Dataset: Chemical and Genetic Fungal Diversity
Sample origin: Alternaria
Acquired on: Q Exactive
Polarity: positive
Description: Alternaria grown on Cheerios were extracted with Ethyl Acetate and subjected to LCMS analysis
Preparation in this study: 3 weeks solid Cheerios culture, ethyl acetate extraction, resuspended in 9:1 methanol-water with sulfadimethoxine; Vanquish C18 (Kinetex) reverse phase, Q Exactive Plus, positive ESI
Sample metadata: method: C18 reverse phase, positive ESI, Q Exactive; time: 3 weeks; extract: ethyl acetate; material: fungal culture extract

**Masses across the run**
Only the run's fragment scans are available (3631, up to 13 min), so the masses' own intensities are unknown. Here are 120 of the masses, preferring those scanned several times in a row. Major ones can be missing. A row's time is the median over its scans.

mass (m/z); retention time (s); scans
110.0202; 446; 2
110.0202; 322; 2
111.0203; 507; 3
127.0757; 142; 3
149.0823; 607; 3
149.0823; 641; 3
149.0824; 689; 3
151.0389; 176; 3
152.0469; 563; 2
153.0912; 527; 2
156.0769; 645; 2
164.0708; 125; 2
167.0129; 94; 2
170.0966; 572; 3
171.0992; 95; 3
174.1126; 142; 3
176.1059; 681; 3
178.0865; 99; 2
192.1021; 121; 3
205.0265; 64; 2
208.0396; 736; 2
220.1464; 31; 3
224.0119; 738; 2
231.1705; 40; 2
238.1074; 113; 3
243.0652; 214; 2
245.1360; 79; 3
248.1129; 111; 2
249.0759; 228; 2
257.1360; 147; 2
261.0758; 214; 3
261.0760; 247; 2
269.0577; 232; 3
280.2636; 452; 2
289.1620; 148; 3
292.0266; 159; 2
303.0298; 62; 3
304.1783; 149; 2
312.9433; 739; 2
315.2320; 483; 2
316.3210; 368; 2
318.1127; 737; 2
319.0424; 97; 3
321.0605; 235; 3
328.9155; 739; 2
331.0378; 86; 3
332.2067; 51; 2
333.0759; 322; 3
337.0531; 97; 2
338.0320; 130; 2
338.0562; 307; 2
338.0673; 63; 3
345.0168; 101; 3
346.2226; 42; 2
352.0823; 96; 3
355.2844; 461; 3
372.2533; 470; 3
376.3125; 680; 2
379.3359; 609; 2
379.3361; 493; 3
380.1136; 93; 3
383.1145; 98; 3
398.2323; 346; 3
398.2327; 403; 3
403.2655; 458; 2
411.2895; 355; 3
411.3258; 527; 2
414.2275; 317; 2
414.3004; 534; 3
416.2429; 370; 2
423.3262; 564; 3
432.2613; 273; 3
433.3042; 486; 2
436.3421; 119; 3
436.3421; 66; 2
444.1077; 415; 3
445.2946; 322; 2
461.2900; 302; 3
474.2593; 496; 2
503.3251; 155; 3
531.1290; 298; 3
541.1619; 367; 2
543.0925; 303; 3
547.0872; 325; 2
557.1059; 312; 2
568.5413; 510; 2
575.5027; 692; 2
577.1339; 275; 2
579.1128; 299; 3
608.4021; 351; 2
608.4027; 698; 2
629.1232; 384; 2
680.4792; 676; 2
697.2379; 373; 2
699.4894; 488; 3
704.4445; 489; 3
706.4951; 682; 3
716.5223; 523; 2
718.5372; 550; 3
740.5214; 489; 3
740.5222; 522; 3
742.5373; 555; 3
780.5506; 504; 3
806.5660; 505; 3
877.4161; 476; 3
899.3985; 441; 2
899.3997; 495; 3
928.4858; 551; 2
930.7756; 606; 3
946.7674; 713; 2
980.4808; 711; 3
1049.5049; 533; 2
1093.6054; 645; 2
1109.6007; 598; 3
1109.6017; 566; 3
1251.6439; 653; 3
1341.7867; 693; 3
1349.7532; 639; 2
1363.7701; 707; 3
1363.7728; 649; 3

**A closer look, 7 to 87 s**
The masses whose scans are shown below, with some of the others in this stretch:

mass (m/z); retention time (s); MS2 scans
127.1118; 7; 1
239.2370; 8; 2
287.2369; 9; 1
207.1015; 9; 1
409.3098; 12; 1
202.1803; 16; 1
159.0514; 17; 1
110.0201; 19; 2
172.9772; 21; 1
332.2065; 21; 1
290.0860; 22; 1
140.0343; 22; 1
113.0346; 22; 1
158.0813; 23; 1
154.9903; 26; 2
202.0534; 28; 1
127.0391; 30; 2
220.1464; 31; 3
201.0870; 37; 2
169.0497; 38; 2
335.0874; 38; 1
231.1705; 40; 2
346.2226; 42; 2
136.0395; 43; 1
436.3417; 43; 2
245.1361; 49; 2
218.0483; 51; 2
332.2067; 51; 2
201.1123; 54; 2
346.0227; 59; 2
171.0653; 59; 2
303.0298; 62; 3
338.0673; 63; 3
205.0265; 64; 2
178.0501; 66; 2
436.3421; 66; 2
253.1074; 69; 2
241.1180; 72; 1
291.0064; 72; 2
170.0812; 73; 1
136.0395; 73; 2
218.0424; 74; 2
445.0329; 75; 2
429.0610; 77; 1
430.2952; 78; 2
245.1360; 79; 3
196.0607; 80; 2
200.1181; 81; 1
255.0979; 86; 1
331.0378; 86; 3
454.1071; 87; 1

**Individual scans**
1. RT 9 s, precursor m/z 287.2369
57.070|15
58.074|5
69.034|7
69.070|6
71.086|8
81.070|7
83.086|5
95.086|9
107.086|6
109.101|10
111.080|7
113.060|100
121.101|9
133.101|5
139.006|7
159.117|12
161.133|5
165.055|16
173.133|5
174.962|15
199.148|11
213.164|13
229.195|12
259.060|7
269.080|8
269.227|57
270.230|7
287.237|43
The ion is C20H31O+.

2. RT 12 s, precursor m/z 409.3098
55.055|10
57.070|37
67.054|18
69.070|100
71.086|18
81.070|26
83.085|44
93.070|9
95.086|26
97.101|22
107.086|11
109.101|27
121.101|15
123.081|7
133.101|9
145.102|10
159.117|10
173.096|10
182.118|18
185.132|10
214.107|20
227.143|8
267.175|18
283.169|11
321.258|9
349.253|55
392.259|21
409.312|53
The ion is C28H41O2+. (p = 0.93). Class: Steroids and steroid derivatives. This scan alone may not settle the call.
Assigned peaks:
55.055 C4H7+
57.070 C4H9+
67.054 C5H7+
69.070 C5H9+
71.086 C5H11+
81.070 C6H9+
83.085 C6H11+
93.070 C7H9+
95.086 C7H11+
97.101 C7H13+
107.086 C8H11+
109.101 C8H13+
121.101 C9H13+
123.081 C8H11O+
133.101 C10H13+
145.102 C11H13+
159.117 C12H15+
173.096 C12H13O+
185.132 C14H17+
227.143 C16H19O+
267.175 C19H23O+
283.169 C19H23O2+
321.258 C24H33+
349.253 C25H33O+
409.312 C28H41O2+ precursor

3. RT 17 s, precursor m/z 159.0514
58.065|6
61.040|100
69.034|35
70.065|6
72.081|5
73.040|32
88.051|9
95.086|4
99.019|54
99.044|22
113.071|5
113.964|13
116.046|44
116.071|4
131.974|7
Ion C4H7N4O3+, likely [M+H]+ of C4H6N4O3; structure open. (p = 0.98).
Structure candidates for C4H6N4O3 [M+H]+, most likely first:
Allantoin, NC(=O)NC1N=C(O)N=C1O 45%
6-amino-5-nitroso-1,3-diazinane-2,4-dione, NC1NC(=O)NC(=O)C1N=O 6%
(5-hydroxy-2-oxo-1H-imidazol-3-yl)urea, NC(=O)Nn1cc(O)[nH]c1=O 4%
other 45%
Assigned peaks:
73.040 C2H5N2O+
99.019 C3H3N2O2+
116.046 C3H6N3O2+

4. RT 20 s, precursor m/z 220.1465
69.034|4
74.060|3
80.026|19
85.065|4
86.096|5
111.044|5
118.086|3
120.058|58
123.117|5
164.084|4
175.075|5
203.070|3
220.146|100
Ion C11H23ClNO+, likely [M+H]+ of C11H22ClNO; structure open. (p = 0.85).
Structure candidates for C11H22ClNO [M+H]+, most likely first:
CC1(C)CC(O)CC(C)(C)N1CCCl (in silico) 17%
other 83%
Assigned peaks:
69.034 C4H5O+
74.060 C3H8NO+
80.026 C2H7ClN+
85.065 C5H9O+
86.096 C5H12N+
120.058 C5H11ClN+
123.117 C9H15+
164.084 C7H15ClNO+
220.146 C11H23ClNO+ precursor

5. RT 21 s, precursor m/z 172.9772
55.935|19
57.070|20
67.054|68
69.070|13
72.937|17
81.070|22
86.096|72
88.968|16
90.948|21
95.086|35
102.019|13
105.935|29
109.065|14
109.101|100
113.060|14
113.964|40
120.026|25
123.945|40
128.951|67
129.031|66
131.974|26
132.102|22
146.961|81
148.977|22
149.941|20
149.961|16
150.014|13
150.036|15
Likely iron adduct ion: FeC4H7NO3+. (p = 0.95)

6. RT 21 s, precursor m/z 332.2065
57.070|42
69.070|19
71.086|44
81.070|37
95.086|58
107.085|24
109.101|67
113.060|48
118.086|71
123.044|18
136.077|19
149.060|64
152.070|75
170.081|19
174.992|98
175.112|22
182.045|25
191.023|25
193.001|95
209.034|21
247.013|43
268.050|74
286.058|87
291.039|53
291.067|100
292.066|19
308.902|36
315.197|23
Tentative composition C16H30NO6+. This scan alone may not settle the call.

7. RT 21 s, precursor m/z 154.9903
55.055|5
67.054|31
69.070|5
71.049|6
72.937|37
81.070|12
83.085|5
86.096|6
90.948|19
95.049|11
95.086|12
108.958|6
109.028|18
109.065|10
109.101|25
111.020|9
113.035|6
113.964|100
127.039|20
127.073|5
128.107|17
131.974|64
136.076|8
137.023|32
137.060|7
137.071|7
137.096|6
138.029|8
Likely iron adduct ion: FeC4H7N2O+. (p = 0.93)

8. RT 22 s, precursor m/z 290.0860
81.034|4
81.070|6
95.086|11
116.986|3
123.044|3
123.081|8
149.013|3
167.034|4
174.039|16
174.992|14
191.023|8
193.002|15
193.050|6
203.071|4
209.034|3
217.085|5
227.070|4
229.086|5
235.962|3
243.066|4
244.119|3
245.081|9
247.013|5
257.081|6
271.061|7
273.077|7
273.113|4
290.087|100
Likely metal adduct ion. (p = 0.56)

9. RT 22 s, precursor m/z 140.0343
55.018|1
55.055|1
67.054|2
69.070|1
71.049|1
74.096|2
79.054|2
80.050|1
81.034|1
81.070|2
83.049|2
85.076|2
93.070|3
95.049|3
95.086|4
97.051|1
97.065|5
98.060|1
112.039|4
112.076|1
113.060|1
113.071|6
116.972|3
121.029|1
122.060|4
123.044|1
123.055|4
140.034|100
Tentative composition C6H6NO3+.

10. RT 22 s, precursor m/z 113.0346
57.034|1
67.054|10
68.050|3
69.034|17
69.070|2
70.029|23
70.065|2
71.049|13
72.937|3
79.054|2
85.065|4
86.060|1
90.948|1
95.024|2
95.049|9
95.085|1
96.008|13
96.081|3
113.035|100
The ion is C4H5N2O2+. This scan alone may not settle the call.

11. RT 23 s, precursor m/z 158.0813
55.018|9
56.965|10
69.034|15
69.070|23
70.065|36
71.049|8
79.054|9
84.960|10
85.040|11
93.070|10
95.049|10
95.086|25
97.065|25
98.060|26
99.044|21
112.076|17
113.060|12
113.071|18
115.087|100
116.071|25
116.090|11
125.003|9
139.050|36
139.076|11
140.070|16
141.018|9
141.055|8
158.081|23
Ion C7H12NO3+, likely [M+H]+ of C7H11NO3; structure open. (p = 0.77).
Structure candidates for C7H11NO3 [M+H]+, most likely first:
Paramethadione, CCC1(C)OC(=O)N(C)C1=O 6%
N-acetylproline, CC(=O)N1CCCC1C(=O)O 4%
other 90%
Assigned peaks:
55.018 C3H3O+
69.034 C4H5O+
69.070 C5H9+
70.065 C4H8N+
71.049 C4H7O+
79.054 C6H7+
95.049 C6H7O+
97.065 C6H9O+
98.060 C5H8NO+
99.044 C5H7O2+
112.076 C6H10NO+
113.060 C6H9O2+
116.071 C5H10NO2+
140.070 C7H10NO2+
141.055 C7H9O3+
158.081 C7H12NO3+ precursor

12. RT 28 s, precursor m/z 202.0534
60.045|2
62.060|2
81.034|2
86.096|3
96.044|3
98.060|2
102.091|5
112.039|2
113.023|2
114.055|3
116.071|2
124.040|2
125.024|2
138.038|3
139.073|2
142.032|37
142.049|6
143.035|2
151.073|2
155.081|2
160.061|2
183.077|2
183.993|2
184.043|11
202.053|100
Best formula C8H11NO3S as [M+H]+; not identified further.
Assigned peaks:
60.045 C2H6NO+
62.060 C2H8NO+
81.034 C5H5O+
86.096 C5H12N+
96.044 C5H6NO+
98.060 C5H8NO+
102.091 C5H12NO+
112.039 C5H6NO2+
113.023 C5H5O3+
114.055 C5H8NO2+
116.071 C5H10NO2+
124.040 C6H6NO2+
125.024 C6H5O3+
138.038 C7H8NS+
142.032 C6H8NOS+
142.049 C6H8NO3+
184.043 C8H10NO2S+
202.053 C8H12NO3S+ precursor

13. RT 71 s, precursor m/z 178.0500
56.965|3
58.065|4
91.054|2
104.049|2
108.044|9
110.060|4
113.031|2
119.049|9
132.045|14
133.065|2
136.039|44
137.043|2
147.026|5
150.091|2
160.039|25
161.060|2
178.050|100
The ion is C9H8NO3+. Possibly formed in the source. (p = 1.00).
Assigned peaks:
91.054 C7H7+
104.049 C7H6N+
108.044 C6H6NO+
119.049 C8H7O+
132.045 C8H6NO+
136.039 C7H6NO2+
160.039 C9H6NO2+
178.050 C9H8NO3+ precursor

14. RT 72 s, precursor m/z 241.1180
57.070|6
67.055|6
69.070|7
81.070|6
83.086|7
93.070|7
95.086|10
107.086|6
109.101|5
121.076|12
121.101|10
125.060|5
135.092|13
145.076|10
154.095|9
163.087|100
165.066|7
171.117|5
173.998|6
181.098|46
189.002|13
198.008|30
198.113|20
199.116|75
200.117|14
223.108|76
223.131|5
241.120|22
Ion C11H17N2O4+, likely [M+H]+ of C11H16N2O4; structure open. (p = 0.96).
Assigned peaks:
57.070 C4H9+
67.055 C5H7+
69.070 C5H9+
81.070 C6H9+
83.086 C6H11+
93.070 C7H9+
95.086 C7H11+
107.086 C8H11+
109.101 C8H13+
121.076 C7H9N2+
121.101 C9H13+
125.060 C7H9O2+
135.092 C8H11N2+
145.076 C9H9N2+
163.087 C9H11N2O+
165.066 C8H9N2O2+
181.098 C9H13N2O2+
198.113 C10H16NO3+
223.108 C11H15N2O3+
241.120 C11H17N2O4+ precursor

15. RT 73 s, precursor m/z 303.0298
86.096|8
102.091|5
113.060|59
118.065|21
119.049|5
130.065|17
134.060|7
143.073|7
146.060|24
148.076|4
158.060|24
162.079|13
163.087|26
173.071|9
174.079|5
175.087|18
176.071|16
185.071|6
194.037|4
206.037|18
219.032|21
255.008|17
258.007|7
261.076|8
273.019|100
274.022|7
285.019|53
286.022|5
Ion C12H13Cl2N2O3+, likely [M+H]+ of C12H12Cl2N2O3; structure open. (p = 0.92).
Assigned peaks:
113.060 C6H9O2+
118.065 C8H8N+
119.049 C8H7O+
130.065 C9H8N+
134.060 C8H8NO+
146.060 C9H8NO+
148.076 C9H10NO+
158.060 C10H8NO+
162.079 C9H10N2O+•
163.087 C9H11N2O+
173.071 C10H9N2O+
175.087 C10H11N2O+
176.071 C10H10NO2+
185.071 C11H9N2O+
194.037 C10H9ClNO+
206.037 C11H9ClNO+
219.032 C11H8ClN2O+
255.008 C11H9Cl2N2O+
273.019 C11H11Cl2N2O2+
285.019 C12H11Cl2N2O2+

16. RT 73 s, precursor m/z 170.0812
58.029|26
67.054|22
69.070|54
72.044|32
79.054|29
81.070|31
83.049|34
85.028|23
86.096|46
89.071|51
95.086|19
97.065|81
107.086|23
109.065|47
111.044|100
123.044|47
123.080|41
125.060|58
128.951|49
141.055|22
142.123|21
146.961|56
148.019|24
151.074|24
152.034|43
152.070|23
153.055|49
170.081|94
The ion is C8H12NO3+. (p = 1.00).
Assigned peaks:
58.029 C2H4NO+
67.054 C5H7+
69.070 C5H9+
72.044 C3H6NO+
79.054 C6H7+
81.070 C6H9+
83.049 C5H7O+
85.028 C4H5O2+
86.096 C5H12N+
95.086 C7H11+
97.065 C6H9O+
109.065 C7H9O+
111.044 C6H7O2+
123.044 C7H7O2+
125.060 C7H9O2+
141.055 C7H9O3+
152.070 C8H10NO2+
153.055 C8H9O3+
170.081 C8H12NO3+ precursor

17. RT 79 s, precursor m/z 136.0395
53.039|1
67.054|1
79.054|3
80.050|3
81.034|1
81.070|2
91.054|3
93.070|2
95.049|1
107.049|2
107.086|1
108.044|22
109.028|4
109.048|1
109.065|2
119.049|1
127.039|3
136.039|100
The ion is C7H6NO2+. (p = 0.98).
Assigned peaks:
53.039 C4H5+
80.050 C5H6N+
81.034 C5H5O+
108.044 C6H6NO+
109.028 C6H5O2+
136.039 C7H6NO2+ precursor

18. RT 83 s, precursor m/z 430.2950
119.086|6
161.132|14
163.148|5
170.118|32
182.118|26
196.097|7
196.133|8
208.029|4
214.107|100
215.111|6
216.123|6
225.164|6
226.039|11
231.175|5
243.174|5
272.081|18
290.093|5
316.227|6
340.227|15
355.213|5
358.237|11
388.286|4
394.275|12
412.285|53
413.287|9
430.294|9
Level 2: C26H39NO4 | [M+H]+ | Oc1c(C(=O)C2C3C(C)CC(C)CC3C=CC2C2(C)OC2C)c(O)c(C(C)CC)n1C.
Assigned peaks:
119.086 C9H11+
161.132 C12H17+
163.148 C12H19+
170.118 C9H16NO2+ from *c1c(O)c(C(C)CC)n(C)c1O
182.118 C10H16NO2+
196.097 C10H14NO3+ from *C(=O)c1c(O)c(C(C)CC)n(C)c1O
196.133 C11H18NO2+
214.107 C10H16NO4+
225.164 C17H21+
231.175 C16H23O+
243.174 C17H23O+
316.227 C20H30NO2+
340.227 C22H30NO2+
358.237 C22H32NO3+ from *C1C=CC2CC(C)CC(C)C2C1C(=O)c1c(O)c(C(C)CC)n(C)c1O
388.286 C24H38NO3+
394.275 C26H36NO2+
412.285 C26H38NO3+
430.294 C26H40NO4+ precursor

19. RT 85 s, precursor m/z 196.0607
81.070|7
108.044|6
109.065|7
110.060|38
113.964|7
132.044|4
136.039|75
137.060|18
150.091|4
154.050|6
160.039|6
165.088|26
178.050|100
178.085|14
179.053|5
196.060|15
Ion C9H10NO4+, likely [M+H]+ of C9H9NO4; structure open. (p = 0.99).
Assigned peaks:
81.070 C6H9+
108.044 C6H6NO+
109.065 C7H9O+
110.060 C6H8NO+
132.044 C8H6NO+
136.039 C7H6NO2+
137.060 C8H9O2+
154.050 C7H8NO3+
160.039 C9H6NO2+
178.050 C9H8NO3+
196.060 C9H10NO4+ precursor

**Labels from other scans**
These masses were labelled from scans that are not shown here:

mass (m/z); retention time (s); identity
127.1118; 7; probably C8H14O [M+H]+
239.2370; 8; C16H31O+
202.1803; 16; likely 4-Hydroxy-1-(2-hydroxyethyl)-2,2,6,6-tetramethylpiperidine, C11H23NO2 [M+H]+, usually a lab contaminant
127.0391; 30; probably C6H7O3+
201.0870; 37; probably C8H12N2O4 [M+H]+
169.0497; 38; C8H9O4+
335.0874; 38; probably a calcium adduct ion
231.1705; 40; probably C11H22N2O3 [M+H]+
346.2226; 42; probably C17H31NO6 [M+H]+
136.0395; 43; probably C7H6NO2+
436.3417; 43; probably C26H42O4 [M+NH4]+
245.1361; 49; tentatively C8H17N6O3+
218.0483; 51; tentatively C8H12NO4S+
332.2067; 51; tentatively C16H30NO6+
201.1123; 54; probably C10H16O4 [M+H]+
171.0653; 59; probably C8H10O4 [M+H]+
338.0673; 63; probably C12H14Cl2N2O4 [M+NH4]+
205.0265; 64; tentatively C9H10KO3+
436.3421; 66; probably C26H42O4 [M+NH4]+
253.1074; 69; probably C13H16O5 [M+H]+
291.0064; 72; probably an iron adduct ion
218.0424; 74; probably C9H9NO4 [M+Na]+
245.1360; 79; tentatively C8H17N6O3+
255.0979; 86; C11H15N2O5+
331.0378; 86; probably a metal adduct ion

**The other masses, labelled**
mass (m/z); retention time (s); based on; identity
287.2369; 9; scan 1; probably C20H31O+
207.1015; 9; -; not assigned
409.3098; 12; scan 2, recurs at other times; probably C28H41O2+ (perhaps background, or a peak's tail)
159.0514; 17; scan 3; probably C4H6N4O3 [M+H]+
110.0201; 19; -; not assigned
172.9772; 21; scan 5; probably an iron adduct ion
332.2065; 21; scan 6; tentatively C16H30NO6+
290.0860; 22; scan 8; probably a metal adduct ion
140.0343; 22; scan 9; tentatively C6H6NO3+
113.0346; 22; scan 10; probably C4H5N2O2+
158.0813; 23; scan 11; probably C7H11NO3 [M+H]+
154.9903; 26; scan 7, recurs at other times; probably an iron adduct ion (perhaps background, or a peak's tail)
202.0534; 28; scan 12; probably C8H11NO3S [M+H]+
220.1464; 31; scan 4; probably C11H22ClNO [M+H]+
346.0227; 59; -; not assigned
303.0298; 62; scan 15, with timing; probably [M+H-H2O]+ of the molecule that gives 338.0673 (C12H14Cl2N2O4)
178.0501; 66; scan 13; C9H8NO3+
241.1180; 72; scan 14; probably C11H16N2O4 [M+H]+
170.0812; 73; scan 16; C8H12NO3+
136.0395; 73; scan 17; C7H6NO2+
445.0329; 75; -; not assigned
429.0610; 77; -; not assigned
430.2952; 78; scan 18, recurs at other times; putatively CCC(C)c1c(O)c(C(=O)C2C3C(C)CC(C)CC3C=CC2C2(C)OC2C)c(O)n1C, C26H39NO4 [M+H]+ (perhaps background, or a peak's tail)
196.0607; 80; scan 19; probably C9H9NO4 [M+H]+
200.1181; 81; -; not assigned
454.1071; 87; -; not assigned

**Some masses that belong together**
- At 63 s, 2 masses probably come from one molecule, C12H14Cl2N2O4: 338.0673 [M+NH4]+ and 303.0298 [M+H-H2O]+.